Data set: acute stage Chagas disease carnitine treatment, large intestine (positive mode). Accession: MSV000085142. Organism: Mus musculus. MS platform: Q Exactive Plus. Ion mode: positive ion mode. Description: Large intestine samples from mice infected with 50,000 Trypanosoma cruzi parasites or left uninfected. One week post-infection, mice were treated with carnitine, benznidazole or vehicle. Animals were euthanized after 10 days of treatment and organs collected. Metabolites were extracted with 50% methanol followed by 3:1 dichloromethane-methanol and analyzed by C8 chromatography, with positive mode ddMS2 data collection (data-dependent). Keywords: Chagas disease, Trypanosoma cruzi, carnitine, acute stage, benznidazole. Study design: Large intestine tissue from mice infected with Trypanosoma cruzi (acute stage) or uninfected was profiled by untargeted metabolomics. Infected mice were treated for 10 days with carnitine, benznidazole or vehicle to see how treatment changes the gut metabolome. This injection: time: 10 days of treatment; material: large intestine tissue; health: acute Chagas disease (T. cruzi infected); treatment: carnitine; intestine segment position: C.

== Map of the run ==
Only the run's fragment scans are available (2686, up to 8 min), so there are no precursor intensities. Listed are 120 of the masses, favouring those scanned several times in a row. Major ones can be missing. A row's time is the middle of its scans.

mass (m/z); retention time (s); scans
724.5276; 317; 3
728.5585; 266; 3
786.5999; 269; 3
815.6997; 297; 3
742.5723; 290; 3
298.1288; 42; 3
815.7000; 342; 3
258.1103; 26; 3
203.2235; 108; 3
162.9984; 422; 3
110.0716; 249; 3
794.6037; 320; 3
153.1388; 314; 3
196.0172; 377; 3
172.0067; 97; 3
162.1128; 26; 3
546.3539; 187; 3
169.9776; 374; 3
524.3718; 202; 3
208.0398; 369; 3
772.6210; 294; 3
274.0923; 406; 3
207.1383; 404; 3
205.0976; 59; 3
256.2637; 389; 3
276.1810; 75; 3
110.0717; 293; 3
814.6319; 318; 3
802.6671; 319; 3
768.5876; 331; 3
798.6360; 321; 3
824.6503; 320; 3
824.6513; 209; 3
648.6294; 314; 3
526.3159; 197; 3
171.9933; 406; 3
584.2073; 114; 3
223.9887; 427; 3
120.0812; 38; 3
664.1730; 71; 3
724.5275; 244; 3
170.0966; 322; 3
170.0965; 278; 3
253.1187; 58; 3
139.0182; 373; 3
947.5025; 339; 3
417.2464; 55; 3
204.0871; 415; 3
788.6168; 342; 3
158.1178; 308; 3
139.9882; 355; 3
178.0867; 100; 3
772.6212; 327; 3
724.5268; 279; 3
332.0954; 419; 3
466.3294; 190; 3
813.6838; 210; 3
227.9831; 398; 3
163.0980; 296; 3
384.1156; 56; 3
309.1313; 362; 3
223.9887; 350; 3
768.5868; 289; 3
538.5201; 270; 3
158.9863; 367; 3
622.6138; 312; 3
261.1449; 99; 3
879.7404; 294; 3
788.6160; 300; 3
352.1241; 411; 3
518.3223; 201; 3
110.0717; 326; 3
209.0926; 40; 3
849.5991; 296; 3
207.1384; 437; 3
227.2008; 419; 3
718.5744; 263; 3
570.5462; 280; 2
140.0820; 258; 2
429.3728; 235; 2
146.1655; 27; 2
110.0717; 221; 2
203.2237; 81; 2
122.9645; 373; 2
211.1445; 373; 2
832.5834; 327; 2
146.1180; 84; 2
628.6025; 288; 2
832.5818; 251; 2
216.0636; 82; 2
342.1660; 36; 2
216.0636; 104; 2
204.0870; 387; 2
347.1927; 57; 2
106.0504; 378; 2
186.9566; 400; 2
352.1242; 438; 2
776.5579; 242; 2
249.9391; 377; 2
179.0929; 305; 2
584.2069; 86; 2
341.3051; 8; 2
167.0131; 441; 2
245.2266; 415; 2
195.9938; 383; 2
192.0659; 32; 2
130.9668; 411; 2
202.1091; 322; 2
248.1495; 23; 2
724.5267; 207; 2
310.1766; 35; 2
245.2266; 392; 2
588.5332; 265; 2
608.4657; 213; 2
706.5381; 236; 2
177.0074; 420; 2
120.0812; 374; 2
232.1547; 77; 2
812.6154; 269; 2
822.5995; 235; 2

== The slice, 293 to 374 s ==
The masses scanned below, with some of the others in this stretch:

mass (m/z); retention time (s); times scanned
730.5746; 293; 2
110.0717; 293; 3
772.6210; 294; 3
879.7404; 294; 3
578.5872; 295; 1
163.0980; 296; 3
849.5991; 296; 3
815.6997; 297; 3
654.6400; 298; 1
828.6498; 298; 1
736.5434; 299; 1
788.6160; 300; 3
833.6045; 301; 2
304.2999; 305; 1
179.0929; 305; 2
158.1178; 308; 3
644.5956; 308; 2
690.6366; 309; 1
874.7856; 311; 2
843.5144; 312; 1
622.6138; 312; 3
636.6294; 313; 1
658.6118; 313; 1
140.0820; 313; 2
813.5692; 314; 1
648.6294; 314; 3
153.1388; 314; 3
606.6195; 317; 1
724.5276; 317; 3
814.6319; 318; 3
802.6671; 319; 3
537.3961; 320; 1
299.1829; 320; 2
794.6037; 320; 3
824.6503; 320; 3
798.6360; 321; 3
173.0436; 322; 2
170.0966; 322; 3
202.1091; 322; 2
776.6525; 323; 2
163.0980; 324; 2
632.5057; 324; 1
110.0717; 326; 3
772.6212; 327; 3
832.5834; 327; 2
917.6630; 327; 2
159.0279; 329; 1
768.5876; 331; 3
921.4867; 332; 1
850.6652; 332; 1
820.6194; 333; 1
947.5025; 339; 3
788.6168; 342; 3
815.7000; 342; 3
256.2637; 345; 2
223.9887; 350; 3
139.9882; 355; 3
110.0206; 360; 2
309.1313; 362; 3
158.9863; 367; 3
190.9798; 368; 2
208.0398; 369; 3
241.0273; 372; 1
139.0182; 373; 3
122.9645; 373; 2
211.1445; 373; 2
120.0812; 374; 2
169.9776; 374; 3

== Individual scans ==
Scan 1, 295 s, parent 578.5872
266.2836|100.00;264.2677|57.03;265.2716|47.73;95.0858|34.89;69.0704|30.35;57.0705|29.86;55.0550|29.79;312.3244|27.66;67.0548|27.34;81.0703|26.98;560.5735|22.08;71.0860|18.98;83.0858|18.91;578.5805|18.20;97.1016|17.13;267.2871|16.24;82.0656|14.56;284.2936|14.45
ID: C38H76NO2+; most likely C38H75NO2 as [M+H]+. No structure assigned. Confidence 0.76.
Peak assignments:
- 55.0550: C4H7+
- 57.0705: C4H9+
- 67.0548: C5H7+
- 69.0704: C5H9+
- 71.0860: C5H11+
- 81.0703: C6H9+
- 82.0656: C5H8N+
- 83.0858: C6H11+
- 95.0858: C7H11+
- 97.1016: C7H13+
- 264.2677: C18H34N+
- 266.2836: C18H36N+

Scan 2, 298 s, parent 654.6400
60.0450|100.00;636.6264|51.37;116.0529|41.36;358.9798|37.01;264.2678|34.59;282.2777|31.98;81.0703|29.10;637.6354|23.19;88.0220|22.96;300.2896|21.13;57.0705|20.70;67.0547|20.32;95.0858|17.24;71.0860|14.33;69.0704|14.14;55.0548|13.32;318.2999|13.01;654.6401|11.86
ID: A weak lead: Cer 41:0;O3, C41H83NO4, [M+H]+. Confidence 0.55.
Peak assignments:
- 55.0548: C4H7+
- 57.0705: C4H9+
- 60.0450: C2H6NO+
- 67.0547: C5H7+
- 69.0704: C5H9+
- 71.0860: C5H11+
- 81.0703: C6H9+
- 95.0858: C7H11+
- 264.2678: C18H34N+
- 300.2896: C18H38NO2+
- 318.2999: C18H40NO3+
- 654.6401: C41H84NO4+ (precursor)

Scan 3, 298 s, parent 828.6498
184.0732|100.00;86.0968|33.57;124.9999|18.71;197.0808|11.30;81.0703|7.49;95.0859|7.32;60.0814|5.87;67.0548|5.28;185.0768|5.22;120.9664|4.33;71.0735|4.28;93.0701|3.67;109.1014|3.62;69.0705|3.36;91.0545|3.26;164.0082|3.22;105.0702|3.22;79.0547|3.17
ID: C47H91NO8P+; most likely C47H90NO8P as [M+H]+. No structure assigned. Confidence 0.89. Class: Glycerophospholipids. This scan alone may not settle the call.
Peak assignments:
- 60.0814: C3H10N+
- 67.0548: C5H7+
- 81.0703: C6H9+
- 86.0968: C5H12N+
- 95.0859: C7H11+
- 124.9999: C2H6O4P+
- 184.0732: C5H15NO4P+
- 197.0808: C10H13O4+

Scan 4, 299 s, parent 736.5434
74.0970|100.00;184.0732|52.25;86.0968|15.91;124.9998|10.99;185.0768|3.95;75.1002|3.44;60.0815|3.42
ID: By mass alone: 86.0968 C5H12N+, 74.0970 C4H12N+. No confident formula. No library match.

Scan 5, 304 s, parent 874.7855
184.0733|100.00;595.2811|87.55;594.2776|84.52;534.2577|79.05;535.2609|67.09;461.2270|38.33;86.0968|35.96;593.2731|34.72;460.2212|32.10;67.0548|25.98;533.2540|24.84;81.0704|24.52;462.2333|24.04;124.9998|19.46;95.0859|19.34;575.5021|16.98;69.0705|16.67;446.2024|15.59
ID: By mass alone: 95.0859 C7H11+, 86.0968 C5H12N+, 81.0704 C6H9+, 69.0705 C5H9+, 67.0548 C5H7+. No confident formula. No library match.

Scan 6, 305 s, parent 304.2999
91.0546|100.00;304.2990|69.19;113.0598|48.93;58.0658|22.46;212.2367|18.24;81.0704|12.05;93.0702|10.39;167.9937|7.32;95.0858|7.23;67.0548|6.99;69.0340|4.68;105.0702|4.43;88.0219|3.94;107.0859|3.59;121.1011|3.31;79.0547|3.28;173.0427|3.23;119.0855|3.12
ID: [M]+ of C21H38N: Benzododecinium, CCCCCCCCCCCC[N+](C)(C)Cc1ccccc1, or an isomer much like it. Confidence 0.91. Class: Benzene and substituted derivatives. This scan alone may not settle the call.
Peak assignments:
- 58.0658: C3H8N+
- 67.0548: C5H7+
- 81.0704: C6H9+
- 91.0546: C7H7+
- 93.0702: C7H9+
- 95.0858: C7H11+
- 105.0702: C8H9+ (loss of C13H29N)
- 212.2367: C14H30N+ (loss of C7H8)
- 304.2990: C21H38N+ (precursor)

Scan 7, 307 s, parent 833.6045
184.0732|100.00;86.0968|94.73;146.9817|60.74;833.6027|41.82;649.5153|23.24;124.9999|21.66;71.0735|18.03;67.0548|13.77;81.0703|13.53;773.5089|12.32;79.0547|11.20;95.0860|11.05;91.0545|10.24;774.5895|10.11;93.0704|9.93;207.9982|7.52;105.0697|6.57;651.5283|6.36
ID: By mass alone: 105.0697 C8H9+, 95.0860 C7H11+, 93.0704 C7H9+, 91.0545 C7H7+, 86.0968 C5H12N+, 81.0703 C6H9+, 79.0547 C6H7+, 67.0548 C5H7+. No confident formula. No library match.

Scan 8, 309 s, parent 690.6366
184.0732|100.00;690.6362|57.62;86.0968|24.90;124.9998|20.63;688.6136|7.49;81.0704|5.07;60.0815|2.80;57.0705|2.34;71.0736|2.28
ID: By mass alone: 86.0968 C5H12N+, 81.0704 C6H9+. No confident formula. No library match.

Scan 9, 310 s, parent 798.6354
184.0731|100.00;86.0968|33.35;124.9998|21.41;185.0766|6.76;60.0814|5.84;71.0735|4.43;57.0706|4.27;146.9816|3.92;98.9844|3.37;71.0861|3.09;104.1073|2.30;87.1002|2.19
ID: Probably PC O-38:3, C46H88NO7P, as [M+H]+. This scan alone may not settle the call. Confidence 0.86.
Peak assignments:
- 57.0706: C4H9+
- 60.0814: C3H10N+
- 86.0968: C5H12N+
- 124.9998: C2H6O4P+
- 184.0731: C5H15NO4P+

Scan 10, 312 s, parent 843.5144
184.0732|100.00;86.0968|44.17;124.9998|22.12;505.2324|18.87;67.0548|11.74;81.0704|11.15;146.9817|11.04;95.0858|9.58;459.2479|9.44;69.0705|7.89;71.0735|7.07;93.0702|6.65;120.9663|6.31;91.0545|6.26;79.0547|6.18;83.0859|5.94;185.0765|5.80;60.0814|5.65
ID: By mass alone: 95.0858 C7H11+, 93.0702 C7H9+, 91.0545 C7H7+, 86.0968 C5H12N+, 83.0859 C6H11+, 81.0704 C6H9+, 79.0547 C6H7+, 69.0705 C5H9+, 67.0548 C5H7+, 60.0814 C3H10N+. No confident formula. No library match.

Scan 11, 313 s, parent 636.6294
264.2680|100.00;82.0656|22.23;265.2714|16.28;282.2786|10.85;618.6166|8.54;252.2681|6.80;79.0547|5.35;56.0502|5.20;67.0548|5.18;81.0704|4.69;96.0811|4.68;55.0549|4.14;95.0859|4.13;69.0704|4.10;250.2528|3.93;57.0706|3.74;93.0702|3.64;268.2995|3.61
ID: Lipid: Cer 18:1;O2/23:0 (C41H81NO3, [M+H]+). Double-bond positions are not determined.
Peak assignments:
- 55.0549: C4H7+
- 56.0502: C3H6N+
- 67.0548: C5H7+
- 69.0704: C5H9+
- 79.0547: C6H7+
- 81.0704: C6H9+
- 82.0656: C5H8N+
- 95.0859: C7H11+
- 96.0811: C6H10N+
- 252.2681: C17H34N+
- 264.2680: C18H34N+
- 282.2786: C18H36NO+
- 618.6166: C41H80NO2+ (loss of H2O)

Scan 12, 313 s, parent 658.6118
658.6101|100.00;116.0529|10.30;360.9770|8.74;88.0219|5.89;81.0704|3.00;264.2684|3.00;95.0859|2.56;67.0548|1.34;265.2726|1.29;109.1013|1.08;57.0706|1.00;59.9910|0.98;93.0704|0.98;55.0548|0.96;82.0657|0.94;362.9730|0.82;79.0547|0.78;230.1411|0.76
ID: Comes out with scan 11, and the two masses fit one molecule, C41H81NO3, as [M+H]+ there and [M+Na]+ here. So this ion is probably C41H81NNaO3+.

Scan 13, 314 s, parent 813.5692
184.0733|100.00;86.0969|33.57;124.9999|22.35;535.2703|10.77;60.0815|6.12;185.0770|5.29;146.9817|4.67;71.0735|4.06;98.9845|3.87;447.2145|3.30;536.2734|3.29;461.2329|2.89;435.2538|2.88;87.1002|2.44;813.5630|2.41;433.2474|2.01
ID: By mass alone: 86.0969 C5H12N+, 60.0815 C3H10N+. No confident formula. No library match.

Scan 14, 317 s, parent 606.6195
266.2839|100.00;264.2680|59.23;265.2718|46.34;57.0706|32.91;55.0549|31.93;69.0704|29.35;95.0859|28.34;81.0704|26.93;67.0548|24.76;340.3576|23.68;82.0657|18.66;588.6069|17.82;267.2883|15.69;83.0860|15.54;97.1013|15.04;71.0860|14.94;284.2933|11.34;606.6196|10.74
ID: C40H80NO2+; most likely C40H79NO2 as [M+H]+. No structure assigned. Confidence 0.73.
Peak assignments:
- 55.0549: C4H7+
- 57.0706: C4H9+
- 67.0548: C5H7+
- 69.0704: C5H9+
- 71.0860: C5H11+
- 81.0704: C6H9+
- 82.0657: C5H8N+
- 83.0860: C6H11+
- 95.0859: C7H11+
- 97.1013: C7H13+
- 264.2680: C18H34N+
- 266.2839: C18H36N+
- 340.3576: C22H46NO+
- 588.6069: C40H78NO+ (loss of H2O)
- 606.6196: C40H80NO2+ (precursor)
Candidates for C40H79NO2 [M+H]+, with the chance of each:
- N-[(E,2S,3R)-3-hydroxyoctadec-4-en-2-yl]docosanamide, CCCCCCCCCCCCCC=CC(O)C(C)NC(=O)CCCCCCCCCCCCCCCCCCCCC 0.41
- none of these 0.59

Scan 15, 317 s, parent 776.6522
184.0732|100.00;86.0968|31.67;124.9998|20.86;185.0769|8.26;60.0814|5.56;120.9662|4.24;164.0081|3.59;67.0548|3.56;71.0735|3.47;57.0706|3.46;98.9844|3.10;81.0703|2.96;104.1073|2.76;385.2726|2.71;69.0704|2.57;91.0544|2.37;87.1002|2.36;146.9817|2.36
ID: Probably PC O-36:0, C44H90NO7P, as [M+H]+. Confidence 0.75.
Peak assignments:
- 60.0814: C3H10N+
- 86.0968: C5H12N+
- 124.9998: C2H6O4P+
- 184.0732: C5H15NO4P+

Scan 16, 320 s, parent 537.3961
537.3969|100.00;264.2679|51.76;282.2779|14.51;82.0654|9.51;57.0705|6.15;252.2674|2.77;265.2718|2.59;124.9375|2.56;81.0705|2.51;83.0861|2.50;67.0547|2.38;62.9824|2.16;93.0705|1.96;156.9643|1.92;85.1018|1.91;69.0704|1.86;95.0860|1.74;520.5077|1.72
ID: By mass alone: 82.0654 C5H8N+, 57.0705 C4H9+. No confident formula. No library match.

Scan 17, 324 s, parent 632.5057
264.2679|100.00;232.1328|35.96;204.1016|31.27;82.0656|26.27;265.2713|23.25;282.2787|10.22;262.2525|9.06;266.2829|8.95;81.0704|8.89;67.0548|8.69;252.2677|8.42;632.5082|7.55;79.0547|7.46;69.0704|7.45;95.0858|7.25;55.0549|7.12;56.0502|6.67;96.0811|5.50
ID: By mass alone: 96.0811 C6H10N+, 95.0858 C7H11+, 82.0656 C5H8N+, 81.0704 C6H9+, 79.0547 C6H7+, 69.0704 C5H9+, 67.0548 C5H7+, 56.0502 C3H6N+, 55.0549 C4H7+. Formula candidates: C42H66NO3+ 0.31. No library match.

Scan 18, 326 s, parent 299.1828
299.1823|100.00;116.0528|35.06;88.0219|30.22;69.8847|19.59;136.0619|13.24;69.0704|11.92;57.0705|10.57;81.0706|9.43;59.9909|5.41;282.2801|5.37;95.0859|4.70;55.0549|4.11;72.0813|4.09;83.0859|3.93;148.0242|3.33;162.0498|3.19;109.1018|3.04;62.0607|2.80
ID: By mass alone: 109.1018 C8H13+, 95.0859 C7H11+, 83.0859 C6H11+, 81.0706 C6H9+, 72.0813 C4H10N+, 69.0704 C5H9+, 62.0607 C2H8NO+, 57.0705 C4H9+, 55.0549 C4H7+. No confident formula. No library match.

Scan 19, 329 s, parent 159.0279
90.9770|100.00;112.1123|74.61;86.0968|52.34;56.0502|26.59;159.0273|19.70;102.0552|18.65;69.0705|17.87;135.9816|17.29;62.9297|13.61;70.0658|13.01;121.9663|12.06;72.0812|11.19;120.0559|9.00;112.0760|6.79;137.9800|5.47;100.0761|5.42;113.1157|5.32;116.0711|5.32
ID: No confident formula. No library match.

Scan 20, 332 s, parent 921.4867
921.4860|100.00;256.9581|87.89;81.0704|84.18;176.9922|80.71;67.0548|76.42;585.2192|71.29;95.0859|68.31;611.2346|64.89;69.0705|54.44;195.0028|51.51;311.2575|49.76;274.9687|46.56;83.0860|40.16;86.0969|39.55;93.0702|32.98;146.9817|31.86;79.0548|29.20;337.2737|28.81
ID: By mass alone: 95.0859 C7H11+, 93.0702 C7H9+, 86.0969 C5H12N+, 83.0860 C6H11+, 81.0704 C6H9+, 79.0548 C6H7+, 69.0705 C5H9+, 67.0548 C5H7+. No confident formula. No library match.

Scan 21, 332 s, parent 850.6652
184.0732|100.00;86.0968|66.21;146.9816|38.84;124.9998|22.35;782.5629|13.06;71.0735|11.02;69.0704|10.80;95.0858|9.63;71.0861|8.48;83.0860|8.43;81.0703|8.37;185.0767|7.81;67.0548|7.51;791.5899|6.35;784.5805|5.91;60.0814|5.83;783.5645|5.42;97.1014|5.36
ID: Tentative composition C48H94NNaO7P+. Confidence 0.78. Class: Glycerophospholipids.
Peak assignments:
- 60.0814: C3H10N+
- 67.0548: C5H7+
- 69.0704: C5H9+
- 71.0861: C5H11+
- 81.0703: C6H9+
- 83.0860: C6H11+
- 86.0968: C5H12N+
- 95.0858: C7H11+
- 97.1014: C7H13+
- 146.9816: C2H5NaO4P+

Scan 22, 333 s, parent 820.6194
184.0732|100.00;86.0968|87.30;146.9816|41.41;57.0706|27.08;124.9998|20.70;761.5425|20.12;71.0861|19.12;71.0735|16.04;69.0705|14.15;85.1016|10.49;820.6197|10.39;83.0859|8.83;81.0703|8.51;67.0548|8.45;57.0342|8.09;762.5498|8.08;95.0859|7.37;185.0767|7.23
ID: Probably PC O-40:6, C48H86NO7P, as [M+H]+. Confidence 0.75.
Peak assignments:
- 57.0342: C3H5O+
- 57.0706: C4H9+
- 67.0548: C5H7+
- 69.0705: C5H9+
- 71.0861: C5H11+
- 81.0703: C6H9+
- 83.0859: C6H11+
- 85.1016: C6H13+
- 86.0968: C5H12N+
- 95.0859: C7H11+
- 124.9998: C2H6O4P+
- 184.0732: C5H15NO4P+
- 820.6197: C48H87NO7P+ (precursor)

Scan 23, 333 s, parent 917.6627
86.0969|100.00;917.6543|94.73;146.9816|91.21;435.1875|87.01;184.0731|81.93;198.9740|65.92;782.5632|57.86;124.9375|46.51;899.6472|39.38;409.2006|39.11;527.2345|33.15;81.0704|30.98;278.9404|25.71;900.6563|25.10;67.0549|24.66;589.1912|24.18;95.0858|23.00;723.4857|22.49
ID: By mass alone: 95.0858 C7H11+, 86.0969 C5H12N+, 81.0704 C6H9+, 67.0549 C5H7+. No confident formula. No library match.

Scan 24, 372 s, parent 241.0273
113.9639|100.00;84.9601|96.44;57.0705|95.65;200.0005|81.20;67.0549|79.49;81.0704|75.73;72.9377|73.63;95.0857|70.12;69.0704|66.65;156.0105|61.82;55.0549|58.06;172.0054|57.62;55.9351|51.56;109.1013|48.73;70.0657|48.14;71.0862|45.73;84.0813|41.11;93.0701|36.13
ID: By mass alone: 93.0701 C7H9+, 81.0704 C6H9+, 67.0549 C5H7+, 55.0549 C4H7+. No confident formula. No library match.

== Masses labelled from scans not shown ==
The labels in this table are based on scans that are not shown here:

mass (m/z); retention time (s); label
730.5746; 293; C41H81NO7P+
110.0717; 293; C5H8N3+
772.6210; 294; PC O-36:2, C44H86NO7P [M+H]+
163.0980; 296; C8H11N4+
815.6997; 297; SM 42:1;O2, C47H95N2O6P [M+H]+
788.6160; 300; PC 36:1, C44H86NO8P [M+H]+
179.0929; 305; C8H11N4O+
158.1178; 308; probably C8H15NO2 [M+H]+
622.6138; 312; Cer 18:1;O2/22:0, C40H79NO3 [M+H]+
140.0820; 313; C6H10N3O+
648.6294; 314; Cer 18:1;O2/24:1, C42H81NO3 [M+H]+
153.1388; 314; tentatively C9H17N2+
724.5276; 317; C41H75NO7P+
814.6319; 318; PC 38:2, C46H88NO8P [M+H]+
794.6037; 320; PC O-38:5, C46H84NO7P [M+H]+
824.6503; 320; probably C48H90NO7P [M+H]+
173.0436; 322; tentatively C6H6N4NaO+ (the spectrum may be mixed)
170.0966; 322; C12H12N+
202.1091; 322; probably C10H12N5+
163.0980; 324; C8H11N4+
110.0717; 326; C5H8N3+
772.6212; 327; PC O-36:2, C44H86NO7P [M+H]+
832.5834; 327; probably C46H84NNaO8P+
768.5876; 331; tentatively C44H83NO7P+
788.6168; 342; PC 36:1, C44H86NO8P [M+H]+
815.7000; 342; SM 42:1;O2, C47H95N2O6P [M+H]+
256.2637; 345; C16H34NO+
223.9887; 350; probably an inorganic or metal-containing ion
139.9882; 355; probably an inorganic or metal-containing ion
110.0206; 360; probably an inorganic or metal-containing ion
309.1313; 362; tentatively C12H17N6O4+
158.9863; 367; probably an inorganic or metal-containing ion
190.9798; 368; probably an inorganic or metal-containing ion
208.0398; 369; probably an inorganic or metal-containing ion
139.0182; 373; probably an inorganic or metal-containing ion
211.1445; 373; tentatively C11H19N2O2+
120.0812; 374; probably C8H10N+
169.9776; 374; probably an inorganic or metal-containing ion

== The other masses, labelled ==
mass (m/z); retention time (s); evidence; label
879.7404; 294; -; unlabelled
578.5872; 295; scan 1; probably C38H75NO2 [M+H]+
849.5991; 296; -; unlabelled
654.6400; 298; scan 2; tentatively Cer 41:0;O3, C41H83NO4 [M+H]+
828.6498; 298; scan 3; probably C47H90NO8P [M+H]+
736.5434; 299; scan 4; unlabelled
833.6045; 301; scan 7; unlabelled
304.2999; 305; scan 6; likely Benzododecinium or an isomer, C21H38N [M]+, usually a lab contaminant
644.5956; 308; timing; probably [M+Na]+ of the molecule that gives 622.6138 (Cer 18:1;O2/22:0)
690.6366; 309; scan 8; unlabelled
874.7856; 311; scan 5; unlabelled
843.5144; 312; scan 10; unlabelled
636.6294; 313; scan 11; Cer 18:1;O2/23:0, C41H81NO3 [M+H]+
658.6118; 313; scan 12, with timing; probably [M+Na]+ of the molecule that gives 636.6294 (Cer 18:1;O2/23:0)
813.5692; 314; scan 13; unlabelled
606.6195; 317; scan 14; probably C40H79NO2 [M+H]+
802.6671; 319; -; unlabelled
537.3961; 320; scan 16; unlabelled
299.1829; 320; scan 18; unlabelled
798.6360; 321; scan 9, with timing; likely PC O-38:3, C46H88NO7P [M+H]+, though it may just be [M+Na]+ of the molecule that gives 776.6525 (likely PC O-36:0)
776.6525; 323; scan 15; likely PC O-36:0, C44H90NO7P [M+H]+
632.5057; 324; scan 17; unlabelled
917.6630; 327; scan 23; unlabelled
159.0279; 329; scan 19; unlabelled
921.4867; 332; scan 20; unlabelled
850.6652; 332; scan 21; tentatively C48H94NNaO7P+
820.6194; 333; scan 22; likely PC O-40:6, C48H86NO7P [M+H]+
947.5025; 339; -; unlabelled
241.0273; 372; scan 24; unlabelled
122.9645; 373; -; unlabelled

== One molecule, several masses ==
- At 312 s, 2 masses probably come from one molecule, Cer 18:1;O2/22:0 (C40H79NO3): 622.6138 [M+H]+ and 644.5956 [M+Na]+.
- At 313 s, 2 masses probably come from one molecule, Cer 18:1;O2/23:0 (C41H81NO3): 636.6294 [M+H]+ and 658.6118 [M+Na]+.